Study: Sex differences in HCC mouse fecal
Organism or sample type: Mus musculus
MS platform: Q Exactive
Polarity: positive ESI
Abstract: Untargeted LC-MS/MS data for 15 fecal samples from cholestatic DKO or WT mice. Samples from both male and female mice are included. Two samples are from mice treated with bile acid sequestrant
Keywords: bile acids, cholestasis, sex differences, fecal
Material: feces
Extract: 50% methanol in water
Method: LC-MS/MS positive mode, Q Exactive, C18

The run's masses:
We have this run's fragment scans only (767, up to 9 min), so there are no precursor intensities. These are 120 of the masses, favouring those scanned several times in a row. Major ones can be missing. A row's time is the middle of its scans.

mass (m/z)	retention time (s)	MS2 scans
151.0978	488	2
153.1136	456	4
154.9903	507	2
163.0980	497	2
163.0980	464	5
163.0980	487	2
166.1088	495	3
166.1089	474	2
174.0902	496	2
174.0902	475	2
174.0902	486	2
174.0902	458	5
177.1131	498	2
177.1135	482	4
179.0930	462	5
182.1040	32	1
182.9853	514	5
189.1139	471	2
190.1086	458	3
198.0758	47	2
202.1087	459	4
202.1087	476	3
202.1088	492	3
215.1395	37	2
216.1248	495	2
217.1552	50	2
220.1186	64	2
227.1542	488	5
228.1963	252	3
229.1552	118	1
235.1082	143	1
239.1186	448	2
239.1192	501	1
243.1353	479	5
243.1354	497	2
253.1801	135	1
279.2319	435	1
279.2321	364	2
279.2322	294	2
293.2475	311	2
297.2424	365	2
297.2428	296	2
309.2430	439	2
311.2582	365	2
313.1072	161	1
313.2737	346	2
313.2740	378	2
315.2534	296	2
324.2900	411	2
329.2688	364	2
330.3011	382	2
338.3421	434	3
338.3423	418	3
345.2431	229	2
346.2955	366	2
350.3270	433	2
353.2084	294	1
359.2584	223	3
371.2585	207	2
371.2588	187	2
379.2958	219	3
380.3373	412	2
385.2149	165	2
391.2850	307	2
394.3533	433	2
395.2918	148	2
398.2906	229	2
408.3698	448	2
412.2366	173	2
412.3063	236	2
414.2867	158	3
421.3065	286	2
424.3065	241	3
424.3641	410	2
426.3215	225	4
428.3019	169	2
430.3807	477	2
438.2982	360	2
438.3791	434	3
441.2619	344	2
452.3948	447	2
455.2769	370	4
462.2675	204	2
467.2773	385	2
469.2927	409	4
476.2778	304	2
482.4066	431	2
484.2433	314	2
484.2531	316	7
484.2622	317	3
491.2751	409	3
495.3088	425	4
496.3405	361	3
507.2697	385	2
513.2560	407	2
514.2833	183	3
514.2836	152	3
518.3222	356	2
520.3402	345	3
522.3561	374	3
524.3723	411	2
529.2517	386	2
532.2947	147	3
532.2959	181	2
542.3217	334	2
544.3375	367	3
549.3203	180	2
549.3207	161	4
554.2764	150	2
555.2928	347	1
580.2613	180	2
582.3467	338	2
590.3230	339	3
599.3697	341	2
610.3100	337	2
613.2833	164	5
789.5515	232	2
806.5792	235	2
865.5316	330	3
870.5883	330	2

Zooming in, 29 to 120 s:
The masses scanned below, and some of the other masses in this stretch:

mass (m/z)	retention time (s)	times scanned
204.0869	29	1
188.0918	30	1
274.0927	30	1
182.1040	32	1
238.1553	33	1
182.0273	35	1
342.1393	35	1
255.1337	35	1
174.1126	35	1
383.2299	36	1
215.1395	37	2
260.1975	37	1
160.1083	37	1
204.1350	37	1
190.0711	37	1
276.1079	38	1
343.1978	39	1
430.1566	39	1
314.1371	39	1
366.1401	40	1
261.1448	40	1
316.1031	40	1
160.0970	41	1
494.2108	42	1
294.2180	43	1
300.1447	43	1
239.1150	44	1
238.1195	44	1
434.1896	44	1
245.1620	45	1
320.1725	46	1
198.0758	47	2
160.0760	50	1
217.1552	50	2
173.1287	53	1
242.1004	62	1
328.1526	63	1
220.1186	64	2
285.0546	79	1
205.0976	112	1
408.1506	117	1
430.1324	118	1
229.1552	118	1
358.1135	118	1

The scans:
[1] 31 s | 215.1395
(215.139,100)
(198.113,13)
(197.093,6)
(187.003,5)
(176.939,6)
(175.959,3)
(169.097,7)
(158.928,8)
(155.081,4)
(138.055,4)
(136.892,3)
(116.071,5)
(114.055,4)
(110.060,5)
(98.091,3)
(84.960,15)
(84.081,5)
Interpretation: The ion is C10H19N2O3+. A better scan would help confirm this.

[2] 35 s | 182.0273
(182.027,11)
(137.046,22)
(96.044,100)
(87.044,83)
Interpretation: Fragments with one fitting formula: 96.044 C5H6NO+. Formula candidates: C8H8NO2S+ 0.87.

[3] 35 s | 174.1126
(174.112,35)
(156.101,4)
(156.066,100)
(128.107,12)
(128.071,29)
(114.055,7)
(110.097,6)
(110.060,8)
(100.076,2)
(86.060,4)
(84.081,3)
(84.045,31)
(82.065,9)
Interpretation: Likely formula C8H15NO3 ([M+H]+, ion C8H16NO3+).

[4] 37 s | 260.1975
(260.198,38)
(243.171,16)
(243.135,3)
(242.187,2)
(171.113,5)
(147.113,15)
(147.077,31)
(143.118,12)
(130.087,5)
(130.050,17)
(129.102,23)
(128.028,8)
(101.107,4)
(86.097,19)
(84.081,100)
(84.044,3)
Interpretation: [M+H]+ of C12H25N3O3; a weak lead is H-Lys-Leu-OH, CC(C)CC(NC(=O)C(N)CCCCN)C(=O)O or something close to it. Class: Carboxylic acids and derivatives.
Annotated peaks:
84.081 C5H10N+
86.097 C5H12N+
101.107 C5H13N2+
129.102 C6H13N2O+
130.050 C5H8NO3+
130.087 C6H12NO2+
143.118 C7H15N2O+
147.077 C5H11N2O3+
147.113 C6H15N2O2+
171.113 C8H15N2O2+
243.171 C12H23N2O3+
260.198 precursor

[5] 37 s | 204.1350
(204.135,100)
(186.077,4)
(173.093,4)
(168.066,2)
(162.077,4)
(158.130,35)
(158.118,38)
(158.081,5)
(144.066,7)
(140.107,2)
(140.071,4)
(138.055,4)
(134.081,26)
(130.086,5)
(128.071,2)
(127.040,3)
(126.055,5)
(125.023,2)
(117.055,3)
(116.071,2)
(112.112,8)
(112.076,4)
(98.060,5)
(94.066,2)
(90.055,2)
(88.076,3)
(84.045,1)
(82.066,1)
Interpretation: Likely formula C8H17N3O3 ([M+H]+, ion C8H18N3O3+). A better scan would help confirm this.
Annotated peaks:
88.076 C4H10NO+
90.055 C3H8NO2+
94.066 C6H8N+
98.060 C5H8NO+
112.076 C6H10NO+
112.112 C7H14N+
116.071 C5H10NO2+
117.055 C5H9O3+
126.055 C6H8NO2+
128.071 C6H10NO2+
130.086 C6H12NO2+
134.081 C5H12NO3+
140.071 C7H10NO2+
144.066 C6H10NO3+
158.081 C7H12NO3+
158.130 C7H16N3O+
173.093 C7H13N2O3+
204.135 precursor
Candidates for C8H17N3O3 [M+H]+, with the chance of each:
CN=C(NC)NCCCC(O)C(=O)O (in silico): 0.16
other: 0.84

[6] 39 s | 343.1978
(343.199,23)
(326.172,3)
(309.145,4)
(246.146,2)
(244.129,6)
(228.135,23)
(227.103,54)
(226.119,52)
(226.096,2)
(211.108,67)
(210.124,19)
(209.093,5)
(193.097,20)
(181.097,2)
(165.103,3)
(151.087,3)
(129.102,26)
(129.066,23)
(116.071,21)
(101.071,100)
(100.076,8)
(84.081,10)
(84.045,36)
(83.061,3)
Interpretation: [M+H]+ of C15H26N4O5; a weak lead is Val-Gln-Pro, CC(C)C(N)C(=O)NC(CCC(N)=O)C(=O)N1CCCC1C(=O)O or something close to it.
Annotated peaks:
84.045 C4H6NO+
84.081 C5H10N+
100.076 C5H10NO+
101.071 C4H9N2O+
116.071 C5H10NO2+
129.066 C5H9N2O2+
129.102 C6H13N2O+
193.097 C10H13N2O2+
209.093 C10H13N2O3+
210.124 C10H16N3O2+
211.108 C10H15N2O3+
226.119 C10H16N3O3+
227.103 C10H15N2O4+
228.135 C10H18N3O3+
244.129 C10H18N3O4+
343.199 precursor

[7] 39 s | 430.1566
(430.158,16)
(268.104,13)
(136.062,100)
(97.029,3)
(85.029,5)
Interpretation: [M+H]+ of C16H23N5O9; a weak lead is Nc1ncnc2c1ncn2C1OC(CO)C(OC2OC(CO)C(O)C(O)C2O)C1O or something close to it. Class: Purine nucleosides.
Annotated peaks:
85.029 C4H5O2+
136.062 C5H6N5+
268.104 C10H14N5O4+
430.158 precursor
Candidates for C16H23N5O9 [M+H]+, with the chance of each:
Nc1ncnc2c1ncn2C1OC(CO)C(OC2OC(CO)C(O)C(O)C2O)C1O: 0.24
Nc1ncnc2c1ncn2C1OC(COC2OC(CO)C(O)C(O)C2O)C(O)C1O (in silico): 0.07
other: 0.69

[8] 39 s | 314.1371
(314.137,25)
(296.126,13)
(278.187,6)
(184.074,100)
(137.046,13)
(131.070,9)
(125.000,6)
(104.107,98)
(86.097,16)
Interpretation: Probably LPC 3:0, C11H24NO7P, as [M+H]+.
Annotated peaks:
86.097 C5H12N+
104.107 C5H14NO+
125.000 C2H6O4P+
131.070 C6H11O3+
184.074 C5H15NO4P+
296.126 C11H23NO6P+
314.137 precursor

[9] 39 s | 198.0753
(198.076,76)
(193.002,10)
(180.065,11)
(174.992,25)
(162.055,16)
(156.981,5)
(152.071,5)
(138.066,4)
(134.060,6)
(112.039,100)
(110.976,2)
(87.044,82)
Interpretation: Likely formula C9H11NO4 ([M+H]+, ion C9H12NO4+).
Annotated peaks:
87.044 C4H7O2+
112.039 C5H6NO2+
134.060 C8H8NO+
152.071 C8H10NO2+
162.055 C9H8NO2+
180.065 C9H10NO3+
198.076 precursor

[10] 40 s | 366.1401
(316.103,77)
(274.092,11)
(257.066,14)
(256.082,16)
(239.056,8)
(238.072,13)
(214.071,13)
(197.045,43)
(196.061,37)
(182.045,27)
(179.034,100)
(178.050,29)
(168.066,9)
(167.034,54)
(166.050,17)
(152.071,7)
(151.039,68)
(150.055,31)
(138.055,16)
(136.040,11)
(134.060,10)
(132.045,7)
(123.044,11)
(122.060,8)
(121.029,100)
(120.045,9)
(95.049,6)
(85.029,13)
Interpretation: [M+H]+ of C14H23NO10; a weak lead is N-acetyl-9-O-acetyl-2-O-methyl-alpha-neuraminic acid, COC1(C(=O)O)CC(O)C(NC(C)=O)C(C(O)C(O)COC(C)=O)O1 or something close to it. Class: Organooxygen compounds.
Annotated peaks:
85.029 C4H5O2+
95.049 C6H7O+
120.045 C7H6NO+
121.029 C7H5O2+
122.060 C7H8NO+
123.044 C7H7O2+
132.045 C8H6NO+
134.060 C8H8NO+
136.040 C7H6NO2+
138.055 C7H8NO2+
150.055 C8H8NO2+
151.039 C8H7O3+
152.071 C8H10NO2+
166.050 C8H8NO3+
167.034 C8H7O4+
168.066 C8H10NO3+
178.050 C9H8NO3+
179.034 C9H7O4+
182.045 C8H8NO4+
196.061 C9H10NO4+
197.045 C9H9O5+
214.071 C9H12NO5+
238.072 C11H12NO5+
239.056 C11H11O6+
256.082 C11H14NO6+
257.066 C11H13O7+
274.092 C11H16NO7+
316.103 C13H18NO8+
Candidates for C14H23NO10 [M+H]+, with the chance of each:
N-acetyl-9-O-acetyl-2-O-methyl-alpha-neuraminic acid, COC1(C(=O)O)CC(O)C(NC(C)=O)C(C(O)C(O)COC(C)=O)O1: 0.39
COC(COC(C)=O)C(O)C1OC(O)(C(=O)O)CC(O)C1NC(C)=O: 0.06
COC1(C(=O)O)CC(OC(C)=O)C(NC(C)=O)C(C(O)C(O)CO)O1: 0.04
COC(CO)C(O)C1OC(O)(C(=O)O)CC(OC(C)=O)C1NC(C)=O: 0.03
COC(C(O)C(C)=O)C(O)C1OC(O)(C(=O)O)CC(O)C1NC(C)=O: 0.03
other: 0.45

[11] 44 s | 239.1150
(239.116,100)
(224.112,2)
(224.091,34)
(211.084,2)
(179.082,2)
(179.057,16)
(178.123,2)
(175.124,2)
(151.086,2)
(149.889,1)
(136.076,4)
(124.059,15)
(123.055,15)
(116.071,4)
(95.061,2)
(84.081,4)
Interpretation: Fragments with one fitting formula: 136.076 C8H10NO+, 123.055 C6H7N2O+, 116.071 C5H10NO2+, 84.081 C5H10N+. Formula candidates: C10H15N4O3+ 0.17.

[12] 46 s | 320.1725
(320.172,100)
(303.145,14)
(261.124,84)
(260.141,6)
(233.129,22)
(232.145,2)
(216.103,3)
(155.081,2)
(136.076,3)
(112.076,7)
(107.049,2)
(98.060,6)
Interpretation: [M+H]+ of C15H21N5O3; a weak lead is N=C(N)NCCCC1NC(=O)C(Cc2ccc(O)cc2)NC1=O or something close to it.
Annotated peaks:
98.060 C5H8NO+
112.076 C6H10NO+
216.103 C13H14NO2+
233.129 C13H17N2O2+
260.141 C14H18N3O2+
261.124 C14H17N2O3+
303.145 C15H19N4O3+
320.172 precursor

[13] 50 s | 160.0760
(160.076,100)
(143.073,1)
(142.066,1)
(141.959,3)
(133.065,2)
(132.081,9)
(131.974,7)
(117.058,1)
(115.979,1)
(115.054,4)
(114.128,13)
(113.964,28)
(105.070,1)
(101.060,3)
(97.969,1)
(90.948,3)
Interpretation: The ion is C10H10NO+. A better scan would help confirm this.

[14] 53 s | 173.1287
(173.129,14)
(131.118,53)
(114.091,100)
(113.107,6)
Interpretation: Likely N-(4-acetamidobutyl)acetamide, CC(=O)NCCCCNC(C)=O (C8H16N2O2, [M+H]+).
Annotated peaks:
113.107 C6H13N2+
114.091 C6H12NO+
131.118 C6H15N2O+
173.129 precursor
Candidates for C8H16N2O2 [M+H]+, with the chance of each:
N-(4-acetamidobutyl)acetamide, CC(=O)NCCCCNC(C)=O: 0.77
other: 0.23

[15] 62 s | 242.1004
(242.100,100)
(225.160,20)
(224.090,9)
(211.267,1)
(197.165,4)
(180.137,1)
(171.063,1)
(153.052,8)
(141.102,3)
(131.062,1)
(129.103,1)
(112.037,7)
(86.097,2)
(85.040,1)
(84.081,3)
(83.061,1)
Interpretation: The ion is C9H17NNaO5+.
Annotated peaks:
84.081 C5H10N+
86.097 C5H12N+
112.037 C3H7NNaO2+
153.052 C6H10NaO3+
171.063 C6H12NaO4+
224.090 C9H15NNaO4+
242.100 precursor

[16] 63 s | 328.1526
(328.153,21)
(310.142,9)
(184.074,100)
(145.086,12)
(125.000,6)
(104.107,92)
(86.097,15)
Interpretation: A weak lead: LPC 4:0, C12H26NO7P, [M+H]+.
Annotated peaks:
86.097 C5H12N+
104.107 C5H14NO+
125.000 C2H6O4P+
145.086 C7H13O3+
184.074 C5H15NO4P+
310.142 C12H25NO6P+
328.153 precursor

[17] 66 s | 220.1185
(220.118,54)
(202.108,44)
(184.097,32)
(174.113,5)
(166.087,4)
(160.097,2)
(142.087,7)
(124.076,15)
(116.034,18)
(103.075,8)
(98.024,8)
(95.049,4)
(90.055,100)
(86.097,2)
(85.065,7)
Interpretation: C9H17NO5, seen as [M+H]+. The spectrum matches pantothenic acid, CC(C)(CO)C(O)C(=O)NCCC(=O)O (MSI level 2). Class: Organic oxygen compounds / Organooxygen compounds.
Annotated peaks:
85.065 C5H9O+
86.097 C5H12N+
90.055 C3H8NO2+
95.049 C6H7O+
98.024 C4H4NO2+
103.075 C5H11O2+
116.034 C4H6NO3+
124.076 C7H10NO+
142.087 C7H12NO2+
160.097 C7H14NO3+
166.087 C9H12NO2+
174.113 C8H16NO3+
184.097 C9H14NO3+
202.108 C9H16NO4+
220.118 precursor

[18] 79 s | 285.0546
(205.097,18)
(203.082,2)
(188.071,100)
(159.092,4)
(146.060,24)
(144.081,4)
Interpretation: Likely 3-(1H-indol-3-yl)-2-(sulfoamino)propanoic acid, O=C(O)C(Cc1c[nH]c2ccccc12)NS(=O)(=O)O (C11H12N2O5S, [M+H]+).
Annotated peaks:
146.060 C9H8NO+
188.071 C11H10NO2+
205.097 C11H13N2O2+
Candidates for C11H12N2O5S [M+H]+, with the chance of each:
3-(1H-indol-3-yl)-2-(sulfoamino)propanoic acid, O=C(O)C(Cc1c[nH]c2ccccc12)NS(=O)(=O)O: 0.74
other: 0.26

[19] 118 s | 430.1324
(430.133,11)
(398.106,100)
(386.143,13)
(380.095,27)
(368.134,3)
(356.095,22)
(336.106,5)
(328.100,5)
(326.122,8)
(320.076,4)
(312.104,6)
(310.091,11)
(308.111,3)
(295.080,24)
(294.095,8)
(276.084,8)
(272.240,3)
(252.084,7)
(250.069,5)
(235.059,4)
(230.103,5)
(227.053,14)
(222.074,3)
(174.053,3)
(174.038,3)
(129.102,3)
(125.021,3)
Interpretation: Likely formula C16H25NO11 ([M+Na]+, ion C16H25NNaO11+).
Annotated peaks:
227.053 C8H12NaO6+
230.103 C10H16NO5+
235.059 C10H12NaO5+
250.069 C10H13NNaO5+
252.084 C10H15NNaO5+
276.084 C12H15NNaO5+
294.095 C12H17NNaO6+
295.080 C12H16NaO7+
310.091 C12H17NNaO7+
326.122 C13H21NNaO7+
328.100 C12H19NNaO8+
336.106 C14H19NNaO7+
356.095 C13H19NNaO9+
386.143 C15H25NNaO9+
398.106 C15H21NNaO10+
430.133 precursor
Candidates for C16H25NO11 [M+Na]+, with the chance of each:
COC1(C(=O)O)CC(O)C(NC(C)=O)C(C(OC(C)=O)C(O)COC(C)=O)O1 (in silico): 0.06
COC1(C(=O)O)CC(OC(C)=O)C(NC(C)=O)C(C(O)C(O)COC(C)=O)O1: 0.05
other: 0.89

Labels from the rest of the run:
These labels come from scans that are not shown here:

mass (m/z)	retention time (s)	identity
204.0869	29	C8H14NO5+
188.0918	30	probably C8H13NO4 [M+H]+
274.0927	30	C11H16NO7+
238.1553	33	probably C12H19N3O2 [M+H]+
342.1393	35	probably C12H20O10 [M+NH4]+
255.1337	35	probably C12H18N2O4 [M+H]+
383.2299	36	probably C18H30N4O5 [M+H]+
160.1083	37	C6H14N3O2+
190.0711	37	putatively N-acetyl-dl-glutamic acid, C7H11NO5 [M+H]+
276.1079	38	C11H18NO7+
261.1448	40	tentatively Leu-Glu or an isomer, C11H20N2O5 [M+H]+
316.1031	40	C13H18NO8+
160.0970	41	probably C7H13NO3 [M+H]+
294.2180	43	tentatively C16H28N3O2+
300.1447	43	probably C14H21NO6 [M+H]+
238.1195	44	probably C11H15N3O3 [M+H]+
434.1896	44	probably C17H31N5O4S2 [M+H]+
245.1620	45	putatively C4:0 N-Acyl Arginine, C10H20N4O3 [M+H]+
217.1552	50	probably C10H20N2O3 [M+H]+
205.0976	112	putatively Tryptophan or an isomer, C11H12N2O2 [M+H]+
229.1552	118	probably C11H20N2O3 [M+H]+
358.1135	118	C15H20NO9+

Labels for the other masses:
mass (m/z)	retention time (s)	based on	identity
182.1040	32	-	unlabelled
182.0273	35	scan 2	unlabelled
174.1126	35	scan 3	probably C8H15NO3 [M+H]+
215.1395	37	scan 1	probably C10H19N2O3+
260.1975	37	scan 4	tentatively H-Lys-Leu-OH or an isomer, C12H25N3O3 [M+H]+
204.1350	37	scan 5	probably C8H17N3O3 [M+H]+
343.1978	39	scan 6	tentatively Val-Gln-Pro or an isomer, C15H26N4O5 [M+H]+
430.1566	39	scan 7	tentatively Nc1ncnc2c1ncn2C1OC(CO)C(OC2OC(CO)C(O)C(O)C2O)C1O or an isomer, C16H23N5O9 [M+H]+
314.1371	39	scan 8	likely LPC 3:0, C11H24NO7P [M+H]+
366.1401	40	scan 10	tentatively N-acetyl-9-O-acetyl-2-O-methyl-alpha-neuraminic acid or an isomer, C14H23NO10 [M+H]+
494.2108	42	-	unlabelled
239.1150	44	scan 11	unlabelled
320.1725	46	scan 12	tentatively N=C(N)NCCCC1NC(=O)C(Cc2ccc(O)cc2)NC1=O or an isomer, C15H21N5O3 [M+H]+
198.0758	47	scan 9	probably C9H11NO4 [M+H]+
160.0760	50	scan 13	probably C10H10NO+
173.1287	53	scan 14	likely N-(4-acetamidobutyl)acetamide, C8H16N2O2 [M+H]+
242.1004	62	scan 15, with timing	probably [M+Na]+ of the molecule that gives 220.1186 (putatively pantothenic acid)
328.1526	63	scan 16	tentatively LPC 4:0, C12H26NO7P [M+H]+
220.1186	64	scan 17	putatively pantothenic acid, C9H17NO5 [M+H]+
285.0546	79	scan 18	likely 3-(1H-indol-3-yl)-2-(sulfoamino)propanoic acid, C11H12N2O5S [M+H]+
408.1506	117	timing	probably [M+H]+ of the molecule that gives 430.1324 (C16H25NO11)
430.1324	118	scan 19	probably C16H25NO11 [M+Na]+

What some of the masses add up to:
- At 64 s, 2 masses probably come from one molecule, putatively pantothenic acid (C9H17NO5): 220.1186 [M+H]+ and 242.1004 [M+Na]+.
- At 118 s, 2 masses probably come from one molecule, C16H25NO11: 430.1324 [M+Na]+ and 408.1506 [M+H]+.